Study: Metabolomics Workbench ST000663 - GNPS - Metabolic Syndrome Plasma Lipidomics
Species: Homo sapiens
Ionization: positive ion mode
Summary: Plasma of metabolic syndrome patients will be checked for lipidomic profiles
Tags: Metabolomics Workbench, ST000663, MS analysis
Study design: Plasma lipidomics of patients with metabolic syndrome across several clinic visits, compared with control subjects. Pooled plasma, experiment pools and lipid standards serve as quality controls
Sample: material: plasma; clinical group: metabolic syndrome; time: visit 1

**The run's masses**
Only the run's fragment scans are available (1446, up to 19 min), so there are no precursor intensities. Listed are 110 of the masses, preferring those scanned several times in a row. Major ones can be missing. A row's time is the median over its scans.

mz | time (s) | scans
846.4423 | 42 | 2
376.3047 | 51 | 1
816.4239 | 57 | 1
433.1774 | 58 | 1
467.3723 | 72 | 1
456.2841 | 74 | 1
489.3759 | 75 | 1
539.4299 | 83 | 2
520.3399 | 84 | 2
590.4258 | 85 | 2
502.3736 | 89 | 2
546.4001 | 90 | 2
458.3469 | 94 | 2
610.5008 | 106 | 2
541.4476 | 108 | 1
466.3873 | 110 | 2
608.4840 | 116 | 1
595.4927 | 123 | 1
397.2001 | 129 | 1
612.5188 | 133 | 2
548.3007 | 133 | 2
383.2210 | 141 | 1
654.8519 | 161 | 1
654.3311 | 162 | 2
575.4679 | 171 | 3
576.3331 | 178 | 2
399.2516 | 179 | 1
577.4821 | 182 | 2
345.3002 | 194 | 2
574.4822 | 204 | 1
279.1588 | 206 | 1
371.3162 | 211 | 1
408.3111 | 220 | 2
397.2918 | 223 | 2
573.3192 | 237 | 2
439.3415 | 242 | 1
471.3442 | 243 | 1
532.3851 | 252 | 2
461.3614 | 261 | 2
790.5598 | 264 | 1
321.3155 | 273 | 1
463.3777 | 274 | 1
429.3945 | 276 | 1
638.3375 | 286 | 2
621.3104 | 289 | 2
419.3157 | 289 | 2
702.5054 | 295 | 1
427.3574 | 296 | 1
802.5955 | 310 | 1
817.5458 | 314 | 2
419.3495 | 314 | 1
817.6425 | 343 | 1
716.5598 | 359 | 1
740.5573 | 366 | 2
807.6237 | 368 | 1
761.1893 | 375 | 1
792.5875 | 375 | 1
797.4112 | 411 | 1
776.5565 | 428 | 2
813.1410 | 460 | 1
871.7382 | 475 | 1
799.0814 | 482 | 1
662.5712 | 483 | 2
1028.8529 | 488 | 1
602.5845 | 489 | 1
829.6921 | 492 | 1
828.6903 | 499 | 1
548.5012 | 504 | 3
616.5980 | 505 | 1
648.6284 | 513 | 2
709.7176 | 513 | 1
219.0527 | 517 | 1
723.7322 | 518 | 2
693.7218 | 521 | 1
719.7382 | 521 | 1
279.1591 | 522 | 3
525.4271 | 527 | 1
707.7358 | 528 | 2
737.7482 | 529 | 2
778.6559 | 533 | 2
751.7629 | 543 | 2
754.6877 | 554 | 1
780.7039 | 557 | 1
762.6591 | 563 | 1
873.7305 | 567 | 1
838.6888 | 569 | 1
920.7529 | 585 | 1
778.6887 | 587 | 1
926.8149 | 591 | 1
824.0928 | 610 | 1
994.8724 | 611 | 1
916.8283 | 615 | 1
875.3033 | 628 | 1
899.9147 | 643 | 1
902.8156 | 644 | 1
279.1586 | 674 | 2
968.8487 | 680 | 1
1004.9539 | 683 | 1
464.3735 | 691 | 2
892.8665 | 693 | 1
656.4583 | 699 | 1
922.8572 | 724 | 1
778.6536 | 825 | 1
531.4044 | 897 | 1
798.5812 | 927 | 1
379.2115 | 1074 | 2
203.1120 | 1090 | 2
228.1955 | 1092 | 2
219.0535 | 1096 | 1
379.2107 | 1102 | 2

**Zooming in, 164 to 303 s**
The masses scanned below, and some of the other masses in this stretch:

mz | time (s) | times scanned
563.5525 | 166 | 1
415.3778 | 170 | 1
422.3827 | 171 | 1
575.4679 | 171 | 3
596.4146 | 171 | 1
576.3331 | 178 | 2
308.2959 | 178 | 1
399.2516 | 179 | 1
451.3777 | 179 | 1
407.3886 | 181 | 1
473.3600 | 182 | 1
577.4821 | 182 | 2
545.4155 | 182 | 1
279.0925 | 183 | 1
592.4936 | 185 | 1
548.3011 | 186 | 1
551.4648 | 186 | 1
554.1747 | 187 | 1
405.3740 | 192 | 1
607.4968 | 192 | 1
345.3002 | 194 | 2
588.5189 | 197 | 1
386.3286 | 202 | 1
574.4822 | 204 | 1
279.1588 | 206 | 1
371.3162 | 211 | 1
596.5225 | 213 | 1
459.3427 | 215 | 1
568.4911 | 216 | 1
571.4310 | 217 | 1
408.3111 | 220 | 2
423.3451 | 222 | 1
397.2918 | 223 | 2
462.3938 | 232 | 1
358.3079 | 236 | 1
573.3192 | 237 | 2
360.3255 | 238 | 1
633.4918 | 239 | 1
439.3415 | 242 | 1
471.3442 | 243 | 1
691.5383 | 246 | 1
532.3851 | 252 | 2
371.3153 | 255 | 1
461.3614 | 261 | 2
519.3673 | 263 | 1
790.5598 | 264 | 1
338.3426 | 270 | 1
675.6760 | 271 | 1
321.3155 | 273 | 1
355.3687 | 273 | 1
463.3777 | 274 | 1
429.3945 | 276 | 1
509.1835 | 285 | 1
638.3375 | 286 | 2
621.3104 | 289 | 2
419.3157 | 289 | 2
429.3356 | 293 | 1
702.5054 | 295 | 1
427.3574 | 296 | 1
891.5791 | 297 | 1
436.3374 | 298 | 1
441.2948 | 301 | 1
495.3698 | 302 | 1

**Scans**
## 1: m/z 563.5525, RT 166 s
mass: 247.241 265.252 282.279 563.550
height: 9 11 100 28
The ion is C36H71N2O2+. Confidence 1.00.
Peak assignments:
m/z 563.550 C36H71N2O2+ (precursor)
m/z 282.279 C18H36NO+
m/z 265.252 C18H33O+

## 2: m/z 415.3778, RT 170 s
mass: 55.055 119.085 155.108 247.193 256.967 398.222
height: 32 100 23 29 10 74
By mass alone: 155.108 C9H15O2+, 55.055 C4H7+.

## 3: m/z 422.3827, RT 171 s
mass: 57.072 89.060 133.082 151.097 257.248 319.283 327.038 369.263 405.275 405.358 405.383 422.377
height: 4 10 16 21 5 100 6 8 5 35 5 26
Ion C23H52NO5+, likely [M+NH4]+ of C23H48O5; structure open. Confidence 0.96.
Peak assignments:
m/z 405.358 C23H49O5+
m/z 319.283 C18H39O4+
m/z 151.097 C6H15O4+

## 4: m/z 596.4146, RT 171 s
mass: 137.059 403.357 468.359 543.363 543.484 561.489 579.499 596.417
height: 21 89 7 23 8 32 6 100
Ion C33H58NO8+, likely [M+NH4]+ of C33H54O8; structure open. Confidence 0.98.
Peak assignments:
m/z 596.417 C33H58NO8+ (precursor)
m/z 403.357 C27H47O2+
m/z 137.059 C8H9O2+

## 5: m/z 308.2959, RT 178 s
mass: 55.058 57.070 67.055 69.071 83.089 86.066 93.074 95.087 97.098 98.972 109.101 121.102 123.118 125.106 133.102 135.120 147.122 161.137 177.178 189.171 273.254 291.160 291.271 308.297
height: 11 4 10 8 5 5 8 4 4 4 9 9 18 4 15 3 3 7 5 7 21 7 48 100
Mass differences fit NH3 to 291.271. By mass alone: 123.118 C9H15+, 121.102 C9H13+, 109.101 C8H13+, 69.071 C5H9+, 67.055 C5H7+, 57.070 C4H9+.

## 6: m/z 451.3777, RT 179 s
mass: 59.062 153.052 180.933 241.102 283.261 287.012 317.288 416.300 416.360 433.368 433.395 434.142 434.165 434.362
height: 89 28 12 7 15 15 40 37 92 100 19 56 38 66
Best ion formula, uncertain: C28H51O4+.

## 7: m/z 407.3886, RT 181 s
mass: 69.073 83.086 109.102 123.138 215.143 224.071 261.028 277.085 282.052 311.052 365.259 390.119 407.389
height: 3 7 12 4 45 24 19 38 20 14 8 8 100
By mass alone: 109.102 C8H13+, 83.086 C6H11+.

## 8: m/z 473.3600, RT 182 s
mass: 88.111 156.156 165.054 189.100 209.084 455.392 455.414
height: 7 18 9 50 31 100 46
Best ion formula, uncertain: C28H50NaO4+. Another ion of the same compound would help confirm this.

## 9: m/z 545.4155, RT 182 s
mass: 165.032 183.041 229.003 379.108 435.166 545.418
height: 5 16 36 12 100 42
Best ion formula, uncertain: C32H58NaO5+. Another ion of the same compound would help confirm this. Much of the strong signal is not assigned to this ion.

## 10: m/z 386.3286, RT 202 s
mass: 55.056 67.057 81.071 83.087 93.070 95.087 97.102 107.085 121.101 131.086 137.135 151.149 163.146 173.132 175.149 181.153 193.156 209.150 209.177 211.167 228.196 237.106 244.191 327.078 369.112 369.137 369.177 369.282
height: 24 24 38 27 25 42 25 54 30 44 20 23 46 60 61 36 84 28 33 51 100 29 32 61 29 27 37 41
By mass alone: 151.149 C11H19+, 131.086 C10H11+, 121.101 C9H13+, 97.102 C7H13+, 93.070 C7H9+, 81.071 C6H9+.

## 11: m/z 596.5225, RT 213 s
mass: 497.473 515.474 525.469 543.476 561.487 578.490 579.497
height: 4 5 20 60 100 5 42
Best ion formula, uncertain: C36H70NO5+. Confidence 0.76.
Peak assignments:
m/z 579.497 C36H67O5+
m/z 561.487 C36H65O4+
m/z 543.476 C36H63O3+
m/z 525.469 C36H61O2+
m/z 497.473 C35H61O+

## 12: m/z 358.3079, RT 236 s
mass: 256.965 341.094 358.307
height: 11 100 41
Best ion formula, uncertain: C22H41NNaO+. Another ion of the same compound would help confirm this. Much of the strong signal is not assigned to this ion.

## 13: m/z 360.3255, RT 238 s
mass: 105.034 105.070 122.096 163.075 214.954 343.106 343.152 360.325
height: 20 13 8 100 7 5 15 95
The ion is C24H42NO+.

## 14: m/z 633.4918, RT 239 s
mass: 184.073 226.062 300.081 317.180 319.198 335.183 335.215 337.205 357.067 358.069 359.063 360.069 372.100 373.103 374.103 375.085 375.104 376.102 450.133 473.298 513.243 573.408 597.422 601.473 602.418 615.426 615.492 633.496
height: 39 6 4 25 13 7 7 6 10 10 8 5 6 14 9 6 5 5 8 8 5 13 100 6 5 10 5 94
The ion is C34H70N2O6P+. This scan alone may not settle the call.

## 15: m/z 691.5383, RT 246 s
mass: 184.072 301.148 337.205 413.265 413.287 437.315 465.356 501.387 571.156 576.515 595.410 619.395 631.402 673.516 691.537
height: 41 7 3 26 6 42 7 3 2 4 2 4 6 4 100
Best ion formula, uncertain: C37H76N2O7P+. Confidence 0.56.
Peak assignments:
m/z 691.537 C37H76N2O7P+ (precursor)
m/z 576.515 C33H71NO4P+
m/z 437.315 C21H46N2O5P+
m/z 413.265 C19H42O7P+

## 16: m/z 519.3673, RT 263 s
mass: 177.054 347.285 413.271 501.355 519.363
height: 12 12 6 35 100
Best ion formula, uncertain: C29H52NaO6+. Confidence 0.76.
Possible structures for C29H52O6 [M+Na]+ (probability):
CCCCCCCCCCCCCCCCC(O)CC1CC(O)CC2(CC3OC(=O)CCC3O2)O1 (in silico) 17%
something else 83%
Peak assignments:
m/z 519.363 C29H52NaO6+ (precursor)
m/z 501.355 C29H50NaO5+
m/z 177.054 C10H9O3+

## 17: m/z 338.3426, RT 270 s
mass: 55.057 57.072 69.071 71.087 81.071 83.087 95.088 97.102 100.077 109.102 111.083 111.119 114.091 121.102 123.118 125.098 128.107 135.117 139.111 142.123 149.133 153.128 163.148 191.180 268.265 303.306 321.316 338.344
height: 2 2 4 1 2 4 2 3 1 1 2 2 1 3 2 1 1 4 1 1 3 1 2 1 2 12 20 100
The ion is C22H44NO+. Confidence 1.00.
Peak assignments:
m/z 338.344 C22H44NO+ (precursor)
m/z 321.316 C22H41O+
m/z 303.306 C22H39+
m/z 268.265 C17H34NO+
m/z 163.148 C12H19+
m/z 153.128 C10H17O+
m/z 149.133 C11H17+
m/z 142.123 C8H16NO+
m/z 135.117 C10H15+
m/z 128.107 C7H14NO+
m/z 123.118 C9H15+
m/z 114.091 C6H12NO+
m/z 109.102 C8H13+
m/z 69.071 C5H9+

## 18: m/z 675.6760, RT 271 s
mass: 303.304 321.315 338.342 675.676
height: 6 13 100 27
The ion is C44H87N2O2+. Confidence 0.98.
Peak assignments:
m/z 675.676 C44H87N2O2+ (precursor)
m/z 338.342 C22H44NO+
m/z 321.315 C22H41O+
m/z 303.304 C22H39+

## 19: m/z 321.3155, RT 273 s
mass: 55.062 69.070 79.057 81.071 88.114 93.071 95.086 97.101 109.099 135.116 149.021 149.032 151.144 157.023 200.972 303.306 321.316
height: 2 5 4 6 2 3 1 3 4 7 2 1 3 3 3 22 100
The ion is C22H41O+. Confidence 0.92.
Peak assignments:
m/z 321.316 C22H41O+ (precursor)
m/z 303.306 C22H39+
m/z 97.101 C7H13+
m/z 95.086 C7H11+
m/z 93.071 C7H9+
m/z 81.071 C6H9+
m/z 69.070 C5H9+

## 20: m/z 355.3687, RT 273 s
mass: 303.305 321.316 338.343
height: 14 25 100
Best ion formula, uncertain: C22H47N2O+. Confidence 0.81.
Peak assignments:
m/z 338.343 C22H44NO+

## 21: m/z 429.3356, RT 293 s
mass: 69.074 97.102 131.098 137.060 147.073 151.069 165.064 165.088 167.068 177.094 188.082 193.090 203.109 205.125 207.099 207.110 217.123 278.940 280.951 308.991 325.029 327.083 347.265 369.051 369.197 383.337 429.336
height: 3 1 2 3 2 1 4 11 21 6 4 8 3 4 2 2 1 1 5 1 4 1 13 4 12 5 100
Best ion formula, uncertain: C28H45O3+.

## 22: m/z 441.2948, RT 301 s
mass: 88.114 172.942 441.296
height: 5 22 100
The ion is C26H42NaO4+. Another ion of the same compound would help confirm this.

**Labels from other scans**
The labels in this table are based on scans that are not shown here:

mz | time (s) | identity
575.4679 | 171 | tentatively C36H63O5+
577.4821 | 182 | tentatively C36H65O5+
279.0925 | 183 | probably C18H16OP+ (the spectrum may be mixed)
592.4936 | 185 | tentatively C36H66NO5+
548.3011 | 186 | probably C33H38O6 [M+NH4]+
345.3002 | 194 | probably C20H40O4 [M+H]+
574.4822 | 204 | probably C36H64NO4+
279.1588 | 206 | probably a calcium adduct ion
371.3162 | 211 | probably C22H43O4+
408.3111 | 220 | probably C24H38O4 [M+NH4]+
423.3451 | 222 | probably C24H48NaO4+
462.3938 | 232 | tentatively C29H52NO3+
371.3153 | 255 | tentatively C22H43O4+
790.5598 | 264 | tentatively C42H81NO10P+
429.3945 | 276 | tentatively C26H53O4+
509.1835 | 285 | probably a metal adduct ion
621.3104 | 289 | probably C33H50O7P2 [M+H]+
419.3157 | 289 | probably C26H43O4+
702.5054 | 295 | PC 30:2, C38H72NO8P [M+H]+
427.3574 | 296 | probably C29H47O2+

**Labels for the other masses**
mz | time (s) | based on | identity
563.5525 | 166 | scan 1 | C36H71N2O2+
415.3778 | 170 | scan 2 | no label
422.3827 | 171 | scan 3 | probably C23H48O5 [M+NH4]+
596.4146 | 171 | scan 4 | probably C33H54O8 [M+NH4]+
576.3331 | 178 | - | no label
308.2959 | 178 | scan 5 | no label
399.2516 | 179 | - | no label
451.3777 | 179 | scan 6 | tentatively C28H51O4+
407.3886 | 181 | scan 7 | no label
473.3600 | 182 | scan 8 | tentatively C28H50NaO4+
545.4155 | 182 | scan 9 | tentatively C32H58NaO5+ (the spectrum may be mixed)
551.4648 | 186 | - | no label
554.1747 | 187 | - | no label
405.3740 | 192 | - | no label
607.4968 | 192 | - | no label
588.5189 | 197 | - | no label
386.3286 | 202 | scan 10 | no label
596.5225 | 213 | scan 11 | tentatively C36H70NO5+
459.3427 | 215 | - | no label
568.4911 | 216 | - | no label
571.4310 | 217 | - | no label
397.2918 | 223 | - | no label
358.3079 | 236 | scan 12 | tentatively C22H41NNaO+ (the spectrum may be mixed)
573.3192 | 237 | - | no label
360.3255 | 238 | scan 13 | probably C24H42NO+
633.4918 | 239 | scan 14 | probably C34H70N2O6P+
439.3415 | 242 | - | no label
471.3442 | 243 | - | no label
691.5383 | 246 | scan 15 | tentatively C37H76N2O7P+
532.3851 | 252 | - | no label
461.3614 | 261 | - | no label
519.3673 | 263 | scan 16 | tentatively C29H52NaO6+
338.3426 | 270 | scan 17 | C22H44NO+
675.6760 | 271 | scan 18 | C44H87N2O2+
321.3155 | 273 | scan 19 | C22H41O+
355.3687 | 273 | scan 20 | tentatively C22H47N2O+
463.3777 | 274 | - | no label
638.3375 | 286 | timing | probably [M+NH4]+ of the molecule that gives 621.3104 (C33H50O7P2)
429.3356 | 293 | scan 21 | tentatively C28H45O3+
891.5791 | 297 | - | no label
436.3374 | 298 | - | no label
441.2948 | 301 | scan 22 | probably C26H42NaO4+
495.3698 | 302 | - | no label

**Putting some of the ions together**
- At 289 s, 2 masses probably come from one molecule, C33H50O7P2: 621.3104 [M+H]+ and 638.3375 [M+NH4]+.